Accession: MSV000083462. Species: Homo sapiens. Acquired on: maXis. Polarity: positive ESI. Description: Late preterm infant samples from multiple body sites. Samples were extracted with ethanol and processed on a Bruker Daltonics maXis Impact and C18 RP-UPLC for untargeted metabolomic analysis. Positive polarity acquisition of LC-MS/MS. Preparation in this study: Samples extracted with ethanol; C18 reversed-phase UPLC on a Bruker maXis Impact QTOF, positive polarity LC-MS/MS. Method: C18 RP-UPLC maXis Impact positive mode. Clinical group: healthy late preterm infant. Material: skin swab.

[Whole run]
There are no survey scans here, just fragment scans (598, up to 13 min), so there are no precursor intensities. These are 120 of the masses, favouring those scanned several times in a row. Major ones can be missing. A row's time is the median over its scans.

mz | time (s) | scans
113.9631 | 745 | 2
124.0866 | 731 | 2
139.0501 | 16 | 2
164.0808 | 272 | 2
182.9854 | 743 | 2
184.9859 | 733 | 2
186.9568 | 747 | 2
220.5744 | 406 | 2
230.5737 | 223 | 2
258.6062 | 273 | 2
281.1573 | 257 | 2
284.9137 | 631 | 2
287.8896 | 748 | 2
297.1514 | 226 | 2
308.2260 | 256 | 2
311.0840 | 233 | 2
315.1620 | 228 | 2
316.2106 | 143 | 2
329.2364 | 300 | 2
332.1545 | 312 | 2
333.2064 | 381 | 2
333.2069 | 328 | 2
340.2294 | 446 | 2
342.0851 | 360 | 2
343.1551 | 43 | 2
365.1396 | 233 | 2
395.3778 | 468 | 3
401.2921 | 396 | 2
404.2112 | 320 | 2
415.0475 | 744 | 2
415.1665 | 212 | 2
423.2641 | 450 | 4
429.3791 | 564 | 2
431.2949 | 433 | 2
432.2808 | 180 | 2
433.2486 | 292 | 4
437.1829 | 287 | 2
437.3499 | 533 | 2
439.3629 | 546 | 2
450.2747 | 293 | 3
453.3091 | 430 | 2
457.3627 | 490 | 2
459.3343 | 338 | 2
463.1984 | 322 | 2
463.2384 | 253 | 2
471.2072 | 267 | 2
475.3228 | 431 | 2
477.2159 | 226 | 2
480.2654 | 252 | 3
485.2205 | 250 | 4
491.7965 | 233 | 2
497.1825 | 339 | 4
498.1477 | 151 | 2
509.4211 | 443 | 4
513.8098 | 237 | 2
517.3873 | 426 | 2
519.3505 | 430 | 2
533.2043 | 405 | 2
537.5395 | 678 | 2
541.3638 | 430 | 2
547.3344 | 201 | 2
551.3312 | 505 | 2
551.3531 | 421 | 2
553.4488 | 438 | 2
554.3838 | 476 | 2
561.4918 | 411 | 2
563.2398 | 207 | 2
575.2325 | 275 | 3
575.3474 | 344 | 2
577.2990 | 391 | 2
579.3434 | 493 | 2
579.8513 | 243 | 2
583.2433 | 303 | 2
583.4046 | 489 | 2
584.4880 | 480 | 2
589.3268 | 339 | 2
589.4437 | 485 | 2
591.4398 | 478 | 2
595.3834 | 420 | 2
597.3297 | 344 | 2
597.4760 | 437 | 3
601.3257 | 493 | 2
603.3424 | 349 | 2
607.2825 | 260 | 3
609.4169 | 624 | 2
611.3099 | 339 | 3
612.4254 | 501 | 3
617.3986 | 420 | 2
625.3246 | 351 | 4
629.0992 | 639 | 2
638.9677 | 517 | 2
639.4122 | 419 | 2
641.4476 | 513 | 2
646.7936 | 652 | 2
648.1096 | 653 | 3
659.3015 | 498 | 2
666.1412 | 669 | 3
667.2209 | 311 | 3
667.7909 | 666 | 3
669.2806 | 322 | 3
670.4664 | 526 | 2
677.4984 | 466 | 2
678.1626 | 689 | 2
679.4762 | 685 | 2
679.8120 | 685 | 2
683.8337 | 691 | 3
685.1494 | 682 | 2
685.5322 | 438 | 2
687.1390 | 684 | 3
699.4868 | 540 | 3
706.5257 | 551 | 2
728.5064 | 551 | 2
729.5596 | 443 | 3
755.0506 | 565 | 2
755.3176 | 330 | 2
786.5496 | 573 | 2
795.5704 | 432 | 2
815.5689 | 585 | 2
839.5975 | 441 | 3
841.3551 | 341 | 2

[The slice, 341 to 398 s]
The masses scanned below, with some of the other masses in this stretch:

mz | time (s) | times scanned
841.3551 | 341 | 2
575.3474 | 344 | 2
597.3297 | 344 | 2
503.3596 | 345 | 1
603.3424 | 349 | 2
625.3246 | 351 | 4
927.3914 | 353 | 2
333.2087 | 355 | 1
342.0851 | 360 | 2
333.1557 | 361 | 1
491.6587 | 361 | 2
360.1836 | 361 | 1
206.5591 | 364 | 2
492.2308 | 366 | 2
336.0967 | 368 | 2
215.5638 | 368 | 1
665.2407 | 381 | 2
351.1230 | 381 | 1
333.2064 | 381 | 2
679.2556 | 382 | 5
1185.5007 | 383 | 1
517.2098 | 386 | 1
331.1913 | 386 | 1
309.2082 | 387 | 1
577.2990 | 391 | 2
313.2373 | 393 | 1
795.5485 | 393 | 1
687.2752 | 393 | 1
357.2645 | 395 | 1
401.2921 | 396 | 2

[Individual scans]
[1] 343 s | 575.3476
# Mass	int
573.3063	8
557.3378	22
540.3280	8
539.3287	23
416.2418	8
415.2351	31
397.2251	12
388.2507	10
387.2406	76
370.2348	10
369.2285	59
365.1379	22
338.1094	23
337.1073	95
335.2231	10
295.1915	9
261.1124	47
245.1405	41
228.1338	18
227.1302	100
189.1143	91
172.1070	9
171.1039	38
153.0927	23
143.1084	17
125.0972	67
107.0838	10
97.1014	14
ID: Ion formula probably C29H51O11+.
Assigned peaks:
97.1014 C7H13+
125.0972 C8H13O+
143.1084 C8H15O2+
153.0927 C9H13O2+
171.1039 C9H15O3+
189.1143 C9H17O4+
227.1302 C12H19O4+
245.1405 C12H21O5+
261.1124 C15H17O4+
295.1915 C17H27O4+
335.2231 C20H31O4+
369.2285 C20H33O6+
387.2406 C20H35O7+
397.2251 C21H33O7+
415.2351 C21H35O8+
539.3287 C29H47O9+ (2 H2O lost)
557.3378 C29H49O10+ (H2O lost)

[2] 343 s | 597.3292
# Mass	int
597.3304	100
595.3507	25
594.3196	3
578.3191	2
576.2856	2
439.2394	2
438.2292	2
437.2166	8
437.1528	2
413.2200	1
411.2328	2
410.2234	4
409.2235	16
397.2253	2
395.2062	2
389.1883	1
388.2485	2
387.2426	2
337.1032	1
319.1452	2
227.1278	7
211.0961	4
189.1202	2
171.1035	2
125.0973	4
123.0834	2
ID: The ion is C29H50NaO11+. Confidence 0.95. Likely class: Glycerolipids. A better scan would help confirm this.
Assigned peaks:
125.0973 C8H13O+
171.1035 C9H15O3+
387.2426 C20H35O7+
397.2253 C21H33O7+
411.2328 C20H36NaO7+
437.2166 C21H34NaO8+
597.3304 C29H50NaO11+ (precursor)

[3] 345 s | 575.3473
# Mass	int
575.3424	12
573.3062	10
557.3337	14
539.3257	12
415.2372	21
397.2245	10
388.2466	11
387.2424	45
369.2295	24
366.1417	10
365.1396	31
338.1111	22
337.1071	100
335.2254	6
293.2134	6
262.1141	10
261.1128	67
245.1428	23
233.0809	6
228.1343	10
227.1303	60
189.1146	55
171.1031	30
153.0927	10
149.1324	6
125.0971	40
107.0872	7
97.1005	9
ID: Ion formula probably C29H51O11+. A better scan would help confirm this. Confidence 0.70.
Assigned peaks:
97.1005 C7H13+
107.0872 C8H11+
125.0971 C8H13O+
149.1324 C11H17+
153.0927 C9H13O2+
171.1031 C9H15O3+
189.1146 C9H17O4+
227.1303 C12H19O4+
233.0809 C13H13O4+
261.1128 C15H17O4+
293.2134 C18H29O3+
335.2254 C20H31O4+
369.2295 C20H33O6+
387.2424 C20H35O7+
397.2245 C21H33O7+
415.2372 C21H35O8+
539.3257 C29H47O9+ (2 H2O lost)
557.3337 C29H49O10+ (H2O lost)
575.3424 C29H51O11+ (precursor)

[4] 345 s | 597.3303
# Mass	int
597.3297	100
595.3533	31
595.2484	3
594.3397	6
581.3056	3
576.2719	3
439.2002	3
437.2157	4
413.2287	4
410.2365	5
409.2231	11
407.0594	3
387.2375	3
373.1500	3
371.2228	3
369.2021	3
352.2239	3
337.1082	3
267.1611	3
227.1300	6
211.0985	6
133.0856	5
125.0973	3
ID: The ion is C29H50NaO11+. A better scan would help confirm this.

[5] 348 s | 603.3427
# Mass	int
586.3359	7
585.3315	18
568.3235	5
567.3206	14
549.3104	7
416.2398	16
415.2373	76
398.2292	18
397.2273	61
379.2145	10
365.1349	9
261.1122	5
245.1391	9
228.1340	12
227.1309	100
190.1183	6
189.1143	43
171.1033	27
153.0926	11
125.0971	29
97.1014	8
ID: Ion formula probably C30H51O12+.
Assigned peaks:
97.1014 C7H13+
125.0971 C8H13O+
153.0926 C9H13O2+
171.1033 C9H15O3+
189.1143 C9H17O4+
227.1309 C12H19O4+
245.1391 C12H21O5+
261.1122 C15H17O4+
379.2145 C21H31O6+
397.2273 C21H33O7+
415.2373 C21H35O8+
549.3104 C30H45O9+ (3 H2O lost)
567.3206 C30H47O10+ (2 H2O lost)
585.3315 C30H49O11+ (H2O lost)

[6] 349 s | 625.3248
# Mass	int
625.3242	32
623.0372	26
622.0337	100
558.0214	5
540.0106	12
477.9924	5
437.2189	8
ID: Ion formula probably C30H50NaO12+. A better scan would help confirm this. Some main peaks are unassigned, so the spectrum may be mixed.

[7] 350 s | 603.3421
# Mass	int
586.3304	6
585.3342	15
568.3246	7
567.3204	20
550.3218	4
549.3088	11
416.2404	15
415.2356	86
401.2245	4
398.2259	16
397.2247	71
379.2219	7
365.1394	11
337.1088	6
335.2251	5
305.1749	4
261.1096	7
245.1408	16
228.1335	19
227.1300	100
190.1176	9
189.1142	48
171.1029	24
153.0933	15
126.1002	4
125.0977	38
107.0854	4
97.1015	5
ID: Ion formula probably C30H51O12+.
Assigned peaks:
97.1015 C7H13+
107.0854 C8H11+
125.0977 C8H13O+
171.1029 C9H15O3+
189.1142 C9H17O4+
227.1300 C12H19O4+
245.1408 C12H21O5+
261.1096 C15H17O4+
305.1749 C18H25O4+
335.2251 C20H31O4+
397.2247 C21H33O7+
415.2356 C21H35O8+
549.3088 C30H45O9+ (3 H2O lost)
567.3204 C30H47O10+ (2 H2O lost)
585.3342 C30H49O11+ (H2O lost)

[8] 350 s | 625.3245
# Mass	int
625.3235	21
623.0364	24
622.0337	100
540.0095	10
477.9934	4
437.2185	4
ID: Ion formula probably C30H50NaO12+. A better scan would help confirm this. Some main peaks are unassigned, so the spectrum may be mixed.

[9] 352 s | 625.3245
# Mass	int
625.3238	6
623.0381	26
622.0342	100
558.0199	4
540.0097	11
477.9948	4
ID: Ion formula probably C30H50NaO12+. A better scan would help confirm this. Some main peaks are unassigned, so the spectrum may be mixed.

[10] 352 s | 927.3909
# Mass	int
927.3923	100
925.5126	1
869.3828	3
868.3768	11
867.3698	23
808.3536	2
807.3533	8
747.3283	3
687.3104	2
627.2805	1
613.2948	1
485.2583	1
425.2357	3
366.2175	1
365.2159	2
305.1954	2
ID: Mass differences fit C2H4O2 to 867.3698, C6H12O6 to 747.3283. No formula scored well. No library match.

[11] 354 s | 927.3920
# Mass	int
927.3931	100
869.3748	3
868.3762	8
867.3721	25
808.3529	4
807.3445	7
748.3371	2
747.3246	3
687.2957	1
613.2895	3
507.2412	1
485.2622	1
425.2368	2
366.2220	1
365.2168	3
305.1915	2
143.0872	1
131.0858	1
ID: Mass differences fit C2H4O2 to 867.3721, C6H12O6 to 747.3246. No formula scored well. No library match.

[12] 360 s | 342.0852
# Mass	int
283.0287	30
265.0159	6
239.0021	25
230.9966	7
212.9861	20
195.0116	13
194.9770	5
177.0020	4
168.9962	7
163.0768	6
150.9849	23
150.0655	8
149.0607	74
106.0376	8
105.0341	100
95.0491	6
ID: Tentative formulas, best first: C10H21N3O6PS+ 0.28; C11H21ClN3O5S+ 0.23. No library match.

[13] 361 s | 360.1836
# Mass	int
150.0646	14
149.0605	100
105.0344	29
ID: Ion formula probably C20H26NO5+. Confidence 0.53.
Assigned peaks:
105.0344 C7H5O+
149.0605 C9H9O2+

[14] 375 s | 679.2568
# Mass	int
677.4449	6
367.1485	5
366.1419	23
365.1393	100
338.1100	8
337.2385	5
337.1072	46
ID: C38H40NaO10+; most likely C19H20O5 as [2M+Na]+. No structure assigned. Another ion of the same compound would help confirm this. Confidence 0.74.

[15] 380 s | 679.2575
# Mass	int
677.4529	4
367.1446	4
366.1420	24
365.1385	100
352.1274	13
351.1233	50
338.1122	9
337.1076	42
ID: C38H40NaO10+; most likely C19H20O5 as [2M+Na]+. No structure assigned. Another ion of the same compound would help confirm this. Confidence 0.71.

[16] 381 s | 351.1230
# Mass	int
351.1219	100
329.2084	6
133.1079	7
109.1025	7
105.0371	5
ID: The ion is C21H19O5+. A better scan would help confirm this.

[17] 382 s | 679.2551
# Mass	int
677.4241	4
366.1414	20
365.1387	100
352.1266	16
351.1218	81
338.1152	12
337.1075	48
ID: Ion formula probably C38H40NaO10+. Confidence 0.60.

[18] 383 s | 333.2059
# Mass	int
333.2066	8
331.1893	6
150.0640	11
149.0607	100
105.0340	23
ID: Ion formula probably C20H29O4+. Possibly formed in the source. Confidence 0.53.
Assigned peaks:
105.0340 C7H5O+
149.0607 C9H9O2+
333.2066 C20H29O4+ (precursor)

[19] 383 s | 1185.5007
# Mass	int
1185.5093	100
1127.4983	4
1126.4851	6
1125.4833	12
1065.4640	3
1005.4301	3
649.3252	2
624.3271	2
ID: Mass differences fit C2H4O2 to 1125.4833, C6H12O6 to 1005.4301. No formula scored well. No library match.

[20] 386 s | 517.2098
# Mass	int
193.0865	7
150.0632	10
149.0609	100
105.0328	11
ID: Ion formula probably C27H33O10+. Confidence 0.90. Likely class: Benzene and substituted derivatives.
Assigned peaks:
105.0328 C7H5O+
149.0609 C9H9O2+
193.0865 C11H13O3+

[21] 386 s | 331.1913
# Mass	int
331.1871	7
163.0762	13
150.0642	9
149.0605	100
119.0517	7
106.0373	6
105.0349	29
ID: [M+Na]+ of C18H28O4; best candidate, uncertain: 2-(2-heptoxyethoxy)ethyl benzoate, CCCCCCCOCCOCCOC(=O)c1ccccc1. Confidence 0.58.
Chance of each structure for C18H28O4 [M+Na]+:
2-(2-heptoxyethoxy)ethyl benzoate, CCCCCCCOCCOCCOC(=O)c1ccccc1 (58%)
none of these (42%)
Assigned peaks:
105.0349 C7H5O+
149.0605 C9H9O2+
163.0762 C10H11O2+
331.1871 C18H28NaO4+ (precursor)

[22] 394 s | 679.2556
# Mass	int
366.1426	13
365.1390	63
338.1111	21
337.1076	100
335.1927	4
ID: Ion formula probably C38H40NaO10+. Another ion of the same compound would help confirm this. Confidence 0.66.

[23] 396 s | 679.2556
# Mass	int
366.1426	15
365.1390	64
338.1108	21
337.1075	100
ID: Ion formula probably C38H40NaO10+. Another ion of the same compound would help confirm this. Confidence 0.51.

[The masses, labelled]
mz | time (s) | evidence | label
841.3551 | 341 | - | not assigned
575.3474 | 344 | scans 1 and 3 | tentatively C29H51O11+
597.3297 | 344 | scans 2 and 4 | probably C29H50NaO11+
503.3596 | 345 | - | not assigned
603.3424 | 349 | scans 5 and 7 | tentatively C30H51O12+
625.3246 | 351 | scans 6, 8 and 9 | tentatively C30H50NaO12+ (the spectrum may be mixed)
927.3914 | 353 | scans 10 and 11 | not assigned
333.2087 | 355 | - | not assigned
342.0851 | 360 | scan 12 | not assigned
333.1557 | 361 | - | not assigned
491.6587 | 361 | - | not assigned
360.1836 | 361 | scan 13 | tentatively C20H26NO5+
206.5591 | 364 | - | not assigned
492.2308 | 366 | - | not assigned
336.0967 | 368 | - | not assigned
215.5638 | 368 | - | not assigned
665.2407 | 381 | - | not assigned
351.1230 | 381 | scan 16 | probably C21H19O5+
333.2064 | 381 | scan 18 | tentatively C20H29O4+
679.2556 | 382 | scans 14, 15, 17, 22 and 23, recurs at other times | probably C19H20O5 [2M+Na]+ (perhaps background, or a peak's tail)
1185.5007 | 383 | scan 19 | not assigned
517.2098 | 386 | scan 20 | tentatively C27H33O10+
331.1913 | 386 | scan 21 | tentatively 2-(2-heptoxyethoxy)ethyl benzoate, C18H28O4 [M+Na]+, usually a lab contaminant
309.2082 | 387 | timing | probably [M+H]+ of the molecule that gives 331.1913 (tentatively 2-(2-heptoxyethoxy)ethyl benzoate), usually a lab contaminant
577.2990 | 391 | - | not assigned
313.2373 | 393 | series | probably a PEG-type polymer or detergent, one of a series 44.026 Da apart in neutral mass
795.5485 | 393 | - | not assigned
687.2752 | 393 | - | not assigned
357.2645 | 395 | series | probably a PEG-type polymer or detergent, one of a series 44.026 Da apart in neutral mass
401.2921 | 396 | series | probably a PEG-type polymer or detergent, one of a series 44.026 Da apart in neutral mass

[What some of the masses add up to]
- At 386 s, 2 masses probably come from one molecule, tentatively 2-(2-heptoxyethoxy)ethyl benzoate (C18H28O4), usually a lab contaminant: 331.1913 [M+Na]+ and 309.2082 [M+H]+.